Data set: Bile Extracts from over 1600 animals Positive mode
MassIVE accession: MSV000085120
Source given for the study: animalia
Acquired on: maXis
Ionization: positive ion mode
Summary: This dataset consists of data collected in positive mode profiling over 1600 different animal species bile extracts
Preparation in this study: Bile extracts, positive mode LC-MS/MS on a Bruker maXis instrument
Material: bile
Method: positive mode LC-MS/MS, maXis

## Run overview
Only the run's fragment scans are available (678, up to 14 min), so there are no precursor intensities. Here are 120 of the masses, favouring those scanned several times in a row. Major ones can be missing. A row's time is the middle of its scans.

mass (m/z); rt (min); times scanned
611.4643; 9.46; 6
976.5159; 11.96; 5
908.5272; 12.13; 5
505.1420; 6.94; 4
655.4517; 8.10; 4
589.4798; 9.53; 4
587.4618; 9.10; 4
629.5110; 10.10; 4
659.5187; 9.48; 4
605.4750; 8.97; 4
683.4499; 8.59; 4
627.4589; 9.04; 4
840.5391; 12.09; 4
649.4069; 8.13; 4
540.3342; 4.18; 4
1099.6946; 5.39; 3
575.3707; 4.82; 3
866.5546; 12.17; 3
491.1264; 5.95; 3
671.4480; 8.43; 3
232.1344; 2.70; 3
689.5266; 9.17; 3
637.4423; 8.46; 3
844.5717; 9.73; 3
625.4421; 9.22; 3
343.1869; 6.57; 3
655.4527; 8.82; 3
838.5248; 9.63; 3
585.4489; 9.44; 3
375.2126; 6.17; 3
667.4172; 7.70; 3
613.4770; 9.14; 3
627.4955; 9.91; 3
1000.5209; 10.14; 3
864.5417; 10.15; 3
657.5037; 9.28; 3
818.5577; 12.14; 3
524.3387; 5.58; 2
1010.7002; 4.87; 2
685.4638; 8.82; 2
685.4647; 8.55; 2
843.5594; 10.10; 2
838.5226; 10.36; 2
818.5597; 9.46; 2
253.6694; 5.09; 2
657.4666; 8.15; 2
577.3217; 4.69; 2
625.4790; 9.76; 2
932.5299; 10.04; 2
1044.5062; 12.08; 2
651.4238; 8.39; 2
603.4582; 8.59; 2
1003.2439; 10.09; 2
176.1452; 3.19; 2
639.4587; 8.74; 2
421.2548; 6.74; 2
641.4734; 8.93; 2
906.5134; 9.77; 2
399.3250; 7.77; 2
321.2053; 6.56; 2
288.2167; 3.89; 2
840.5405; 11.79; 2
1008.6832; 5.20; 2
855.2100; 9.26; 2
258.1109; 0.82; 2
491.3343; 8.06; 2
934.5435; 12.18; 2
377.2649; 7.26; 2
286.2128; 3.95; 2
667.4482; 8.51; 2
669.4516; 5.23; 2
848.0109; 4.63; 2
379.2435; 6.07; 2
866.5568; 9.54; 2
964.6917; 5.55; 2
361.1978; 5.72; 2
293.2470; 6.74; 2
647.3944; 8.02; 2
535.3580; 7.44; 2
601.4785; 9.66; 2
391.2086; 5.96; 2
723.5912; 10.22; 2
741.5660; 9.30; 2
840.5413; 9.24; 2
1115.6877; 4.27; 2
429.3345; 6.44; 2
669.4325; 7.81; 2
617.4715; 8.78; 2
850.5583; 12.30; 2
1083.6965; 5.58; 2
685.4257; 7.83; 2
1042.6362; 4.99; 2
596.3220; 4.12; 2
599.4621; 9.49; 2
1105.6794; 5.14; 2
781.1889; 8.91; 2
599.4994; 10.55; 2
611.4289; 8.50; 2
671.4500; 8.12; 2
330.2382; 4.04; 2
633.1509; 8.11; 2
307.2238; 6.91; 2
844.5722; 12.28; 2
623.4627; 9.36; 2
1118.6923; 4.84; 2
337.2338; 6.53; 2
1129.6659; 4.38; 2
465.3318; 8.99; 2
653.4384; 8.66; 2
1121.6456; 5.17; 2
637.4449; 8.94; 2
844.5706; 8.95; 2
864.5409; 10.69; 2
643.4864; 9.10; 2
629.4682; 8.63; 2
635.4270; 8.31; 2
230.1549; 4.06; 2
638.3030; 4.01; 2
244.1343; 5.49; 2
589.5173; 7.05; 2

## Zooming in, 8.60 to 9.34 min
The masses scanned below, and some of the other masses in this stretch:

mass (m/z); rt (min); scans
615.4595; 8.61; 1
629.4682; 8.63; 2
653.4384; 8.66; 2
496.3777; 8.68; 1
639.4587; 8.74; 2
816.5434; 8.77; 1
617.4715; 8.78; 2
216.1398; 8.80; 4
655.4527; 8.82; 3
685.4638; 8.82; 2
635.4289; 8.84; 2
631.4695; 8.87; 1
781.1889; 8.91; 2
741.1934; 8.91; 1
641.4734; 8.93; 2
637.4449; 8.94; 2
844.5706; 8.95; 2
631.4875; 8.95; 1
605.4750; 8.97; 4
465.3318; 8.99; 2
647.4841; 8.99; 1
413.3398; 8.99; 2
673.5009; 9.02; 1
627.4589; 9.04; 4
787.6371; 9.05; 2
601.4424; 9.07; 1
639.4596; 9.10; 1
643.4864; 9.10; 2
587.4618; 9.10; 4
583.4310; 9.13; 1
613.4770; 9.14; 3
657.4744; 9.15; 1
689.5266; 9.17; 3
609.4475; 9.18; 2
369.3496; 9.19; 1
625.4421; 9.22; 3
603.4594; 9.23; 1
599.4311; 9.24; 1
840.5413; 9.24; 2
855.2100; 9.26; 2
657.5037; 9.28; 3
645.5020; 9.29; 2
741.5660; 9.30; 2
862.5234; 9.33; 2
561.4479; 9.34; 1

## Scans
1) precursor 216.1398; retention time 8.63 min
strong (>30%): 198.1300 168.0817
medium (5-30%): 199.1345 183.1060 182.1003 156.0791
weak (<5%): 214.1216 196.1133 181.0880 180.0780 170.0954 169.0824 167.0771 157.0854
Likely formula C14H17NO ([M+H]+, ion C14H18NO+).

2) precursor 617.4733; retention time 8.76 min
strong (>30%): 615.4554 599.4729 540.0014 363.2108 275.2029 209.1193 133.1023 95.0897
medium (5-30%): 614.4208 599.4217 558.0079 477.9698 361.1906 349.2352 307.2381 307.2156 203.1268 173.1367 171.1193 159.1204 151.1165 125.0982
Best ion formula, uncertain: C36H66NaO6+. This scan alone may not settle the call.

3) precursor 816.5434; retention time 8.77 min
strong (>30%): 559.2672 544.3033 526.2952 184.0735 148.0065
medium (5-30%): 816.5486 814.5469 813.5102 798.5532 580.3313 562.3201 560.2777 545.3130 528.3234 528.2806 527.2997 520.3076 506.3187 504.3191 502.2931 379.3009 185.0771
Best ion formula, uncertain: C45H80NNaO8P+.
Peak formulas, by exact mass: m/z 379.3009 C27H39O+ | m/z 520.3076 C25H47NO8P+ | m/z 526.2952 C27H45NO7P+ | m/z 528.3234 C29H48NNaO4P+ | m/z 560.2777 C28H44NNaO7P+ | m/z 580.3313 C29H52NNaO7P+ | m/z 816.5486 precursor

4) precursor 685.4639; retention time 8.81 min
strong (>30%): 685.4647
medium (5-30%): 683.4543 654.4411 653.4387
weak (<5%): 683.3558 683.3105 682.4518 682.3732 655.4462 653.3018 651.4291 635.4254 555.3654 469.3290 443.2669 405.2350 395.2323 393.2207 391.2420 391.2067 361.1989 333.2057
Likely formula C39H66O8 ([M+Na]+, ion C39H66NaO8+). (p = 0.72).
Peak formulas, by exact mass: m/z 391.2067 C20H32NaO6+ | m/z 391.2420 C21H36NaO5+ | m/z 393.2207 C20H34NaO6+ | m/z 443.2669 C23H39O8+ | m/z 555.3654 C32H52NaO6+ | m/z 653.4387 C38H62NaO7+ | m/z 685.4647 precursor

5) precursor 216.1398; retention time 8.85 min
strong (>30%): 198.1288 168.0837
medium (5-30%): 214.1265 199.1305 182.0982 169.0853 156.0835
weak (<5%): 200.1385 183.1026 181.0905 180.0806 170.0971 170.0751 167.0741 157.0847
Mass differences fit H2O to 198.1288. Formula candidates: C11H22NOS+, score 0.74. The first would be C11H21NOS as [M+H]+. Under C11H22NOS+: fragment formulas: 198.1288 C11H20NS+, 182.0982 C10H16NS+, 168.0837 C9H14NS+, 156.0835 C8H14NS+. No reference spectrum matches.

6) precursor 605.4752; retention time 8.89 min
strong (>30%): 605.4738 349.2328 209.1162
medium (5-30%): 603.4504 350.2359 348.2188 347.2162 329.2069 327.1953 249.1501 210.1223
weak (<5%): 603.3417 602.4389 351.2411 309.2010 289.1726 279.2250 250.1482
Best ion formula, uncertain: C35H66NaO6+. (p = 0.62).
Peak formulas, by exact mass: m/z 249.1501 C15H21O3+ | m/z 347.2162 C19H32NaO4+ | m/z 349.2328 C19H34NaO4+ | m/z 605.4738 precursor

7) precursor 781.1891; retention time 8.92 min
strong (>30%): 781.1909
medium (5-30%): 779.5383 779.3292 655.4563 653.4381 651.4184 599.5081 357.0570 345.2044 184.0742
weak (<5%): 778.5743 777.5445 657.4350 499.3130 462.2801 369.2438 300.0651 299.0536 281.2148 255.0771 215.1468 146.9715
Reads as siloxane background ion. This scan alone may not settle the call. (p = 0.93)

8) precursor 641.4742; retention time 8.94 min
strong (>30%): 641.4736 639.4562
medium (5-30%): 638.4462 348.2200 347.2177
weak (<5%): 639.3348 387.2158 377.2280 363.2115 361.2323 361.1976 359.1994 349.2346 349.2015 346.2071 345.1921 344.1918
Best ion formula, uncertain: C40H65O6+. This scan alone may not settle the call.

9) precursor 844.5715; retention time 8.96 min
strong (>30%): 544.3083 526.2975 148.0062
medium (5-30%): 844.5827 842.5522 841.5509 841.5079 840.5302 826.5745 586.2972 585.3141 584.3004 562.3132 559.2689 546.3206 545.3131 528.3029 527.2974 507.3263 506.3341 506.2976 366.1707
Best ion formula, uncertain: C47H84NNaO8P+.
Peak formulas, by exact mass: m/z 366.1707 C22H24NO4+ | m/z 826.5745 C47H82NNaO7P+ | m/z 844.5827 precursor

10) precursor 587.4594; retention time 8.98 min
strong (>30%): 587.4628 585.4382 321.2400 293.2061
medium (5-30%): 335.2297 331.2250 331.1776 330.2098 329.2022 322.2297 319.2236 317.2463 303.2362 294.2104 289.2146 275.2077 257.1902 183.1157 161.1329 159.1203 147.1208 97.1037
By mass alone: 161.1329 C12H17+. Formula: undetermined. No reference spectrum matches.

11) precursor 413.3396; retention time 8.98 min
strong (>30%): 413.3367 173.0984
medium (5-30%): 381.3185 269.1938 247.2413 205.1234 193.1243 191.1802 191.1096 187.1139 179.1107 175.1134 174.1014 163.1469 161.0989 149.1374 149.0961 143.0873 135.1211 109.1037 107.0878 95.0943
Best ion formula, uncertain: C28H45O2+.

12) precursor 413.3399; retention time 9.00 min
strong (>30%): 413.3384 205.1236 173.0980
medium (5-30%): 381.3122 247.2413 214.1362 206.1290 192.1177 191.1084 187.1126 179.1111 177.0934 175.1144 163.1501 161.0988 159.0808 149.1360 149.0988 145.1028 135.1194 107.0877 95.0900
Best ion formula, uncertain: C28H45O2+.

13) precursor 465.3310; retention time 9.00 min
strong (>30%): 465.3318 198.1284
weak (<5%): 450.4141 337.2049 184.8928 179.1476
Best ion formula, uncertain: C30H43N2O2+. The selected precursor is its M+2 isotope peak. (p = 0.61)

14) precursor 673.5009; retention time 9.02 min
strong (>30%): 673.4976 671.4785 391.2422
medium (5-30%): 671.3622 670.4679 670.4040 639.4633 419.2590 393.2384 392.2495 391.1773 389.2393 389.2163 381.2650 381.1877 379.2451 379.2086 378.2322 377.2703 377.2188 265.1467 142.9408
Best ion formula, uncertain: C39H70NaO7+. This ion alone may not settle the call.

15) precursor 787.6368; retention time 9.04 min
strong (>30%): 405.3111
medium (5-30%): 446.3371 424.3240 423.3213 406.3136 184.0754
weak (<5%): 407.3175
Composition C54H84NaO2+; not identified further. (p = 1.00) Likely class: Steroids and steroid derivatives.

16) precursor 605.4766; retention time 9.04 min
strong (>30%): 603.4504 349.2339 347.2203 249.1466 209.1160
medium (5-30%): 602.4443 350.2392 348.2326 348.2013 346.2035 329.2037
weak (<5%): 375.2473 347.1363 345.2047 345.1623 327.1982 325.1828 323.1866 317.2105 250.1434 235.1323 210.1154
Best ion formula, uncertain: C37H65O6+. This scan alone may not settle the call. (p = 0.75).
Peak formulas, by exact mass: m/z 209.1160 C12H17O3+ | m/z 235.1323 C14H19O3+ | m/z 249.1466 C15H21O3+ | m/z 347.2203 C21H31O4+ | m/z 349.2339 C21H33O4+

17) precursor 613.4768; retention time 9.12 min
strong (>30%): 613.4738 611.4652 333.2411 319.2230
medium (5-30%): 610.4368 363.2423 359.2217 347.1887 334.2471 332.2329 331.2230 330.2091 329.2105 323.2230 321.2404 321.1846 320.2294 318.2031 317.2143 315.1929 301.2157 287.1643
Best ion formula, uncertain: C37H66NaO5+. (p = 0.73).
Peak formulas, by exact mass: m/z 287.1643 C18H23O3+ | m/z 319.2230 C18H32NaO3+ | m/z 323.2230 C19H31O4+ | m/z 331.2230 C19H32NaO3+ | m/z 359.2217 C20H32NaO4+ | m/z 613.4738 precursor

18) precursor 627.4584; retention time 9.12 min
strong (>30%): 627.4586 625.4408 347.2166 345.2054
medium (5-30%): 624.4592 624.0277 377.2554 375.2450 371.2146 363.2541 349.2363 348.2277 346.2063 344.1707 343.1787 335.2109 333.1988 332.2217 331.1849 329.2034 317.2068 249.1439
Best ion formula, uncertain: C37H64NaO6+. This ion alone may not settle the call. (p = 0.73).
Peak formulas, by exact mass: m/z 249.1439 C13H22NaO3+ | m/z 317.2068 C18H30NaO3+ | m/z 331.1849 C18H28NaO4+ | m/z 347.2166 C19H32NaO4+ | m/z 363.2541 C22H35O4+ | m/z 627.4586 precursor

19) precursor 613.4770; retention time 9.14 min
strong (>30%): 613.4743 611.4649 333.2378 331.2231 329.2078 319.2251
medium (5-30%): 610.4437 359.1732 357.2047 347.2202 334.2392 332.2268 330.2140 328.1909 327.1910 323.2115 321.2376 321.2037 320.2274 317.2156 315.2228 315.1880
Best ion formula, uncertain: C37H66NaO5+. (p = 0.73).
Peak formulas, by exact mass: m/z 321.2376 C18H34NaO3+ | m/z 327.1910 C19H28NaO3+ | m/z 333.2378 C19H34NaO3+ | m/z 357.2047 C20H30NaO4+ | m/z 613.4743 precursor

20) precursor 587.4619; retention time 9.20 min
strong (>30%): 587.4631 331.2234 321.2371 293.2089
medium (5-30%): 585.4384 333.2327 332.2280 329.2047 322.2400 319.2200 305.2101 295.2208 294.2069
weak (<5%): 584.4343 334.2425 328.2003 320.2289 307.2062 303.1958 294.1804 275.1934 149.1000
Best ion formula, uncertain: C35H64NaO5+.
Peak formulas, by exact mass: m/z 321.2371 C18H34NaO3+ | m/z 331.2234 C19H32NaO3+ | m/z 587.4631 precursor

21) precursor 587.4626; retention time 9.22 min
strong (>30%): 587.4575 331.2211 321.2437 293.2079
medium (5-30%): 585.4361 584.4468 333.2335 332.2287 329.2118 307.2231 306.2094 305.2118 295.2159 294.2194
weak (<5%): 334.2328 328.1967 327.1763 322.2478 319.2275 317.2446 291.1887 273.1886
Best ion formula, uncertain: C35H64NaO5+.
Peak formulas, by exact mass: m/z 305.2118 C19H29O3+ | m/z 307.2231 C17H32NaO3+ | m/z 321.2437 C20H33O3+ | m/z 331.2211 C19H32NaO3+ | m/z 587.4575 precursor

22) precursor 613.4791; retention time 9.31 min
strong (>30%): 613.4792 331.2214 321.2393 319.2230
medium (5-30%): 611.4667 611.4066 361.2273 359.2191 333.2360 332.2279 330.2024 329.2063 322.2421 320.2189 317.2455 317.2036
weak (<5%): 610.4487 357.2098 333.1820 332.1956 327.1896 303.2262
Best ion formula, uncertain: C39H65O5+. This scan alone may not settle the call.

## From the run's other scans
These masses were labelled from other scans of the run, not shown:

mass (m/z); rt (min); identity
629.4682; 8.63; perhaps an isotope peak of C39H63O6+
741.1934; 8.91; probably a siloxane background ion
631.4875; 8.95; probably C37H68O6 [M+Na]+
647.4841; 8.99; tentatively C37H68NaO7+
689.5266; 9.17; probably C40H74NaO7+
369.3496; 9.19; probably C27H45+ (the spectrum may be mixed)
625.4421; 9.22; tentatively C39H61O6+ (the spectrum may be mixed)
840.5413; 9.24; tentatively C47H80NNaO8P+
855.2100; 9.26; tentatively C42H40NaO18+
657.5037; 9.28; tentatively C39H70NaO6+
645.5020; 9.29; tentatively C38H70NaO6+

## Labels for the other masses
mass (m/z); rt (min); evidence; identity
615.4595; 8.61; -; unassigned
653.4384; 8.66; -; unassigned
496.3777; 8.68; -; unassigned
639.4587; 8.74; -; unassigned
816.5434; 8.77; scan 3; tentatively C45H80NNaO8P+
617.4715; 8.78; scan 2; tentatively C36H66NaO6+
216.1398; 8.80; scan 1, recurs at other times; probably C14H17NO [M+H]+ (perhaps background, or a peak's tail)
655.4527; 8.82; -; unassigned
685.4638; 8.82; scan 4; probably C39H66O8 [M+Na]+
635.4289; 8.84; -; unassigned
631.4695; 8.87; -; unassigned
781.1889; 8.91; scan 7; probably a siloxane background ion
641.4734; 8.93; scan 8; tentatively C40H65O6+
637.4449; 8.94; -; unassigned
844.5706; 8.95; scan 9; tentatively C47H84NNaO8P+
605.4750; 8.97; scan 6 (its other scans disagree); tentatively C35H66NaO6+
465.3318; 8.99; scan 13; perhaps an isotope peak of C30H43N2O2+
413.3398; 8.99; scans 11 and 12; tentatively C28H45O2+
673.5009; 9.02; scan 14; tentatively C39H70NaO7+
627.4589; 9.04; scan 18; tentatively C37H64NaO6+
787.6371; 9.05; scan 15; C54H84NaO2+
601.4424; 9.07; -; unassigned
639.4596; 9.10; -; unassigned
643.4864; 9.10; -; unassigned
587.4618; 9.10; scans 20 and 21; tentatively C35H64NaO5+
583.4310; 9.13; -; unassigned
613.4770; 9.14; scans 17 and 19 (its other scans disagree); tentatively C37H66NaO5+
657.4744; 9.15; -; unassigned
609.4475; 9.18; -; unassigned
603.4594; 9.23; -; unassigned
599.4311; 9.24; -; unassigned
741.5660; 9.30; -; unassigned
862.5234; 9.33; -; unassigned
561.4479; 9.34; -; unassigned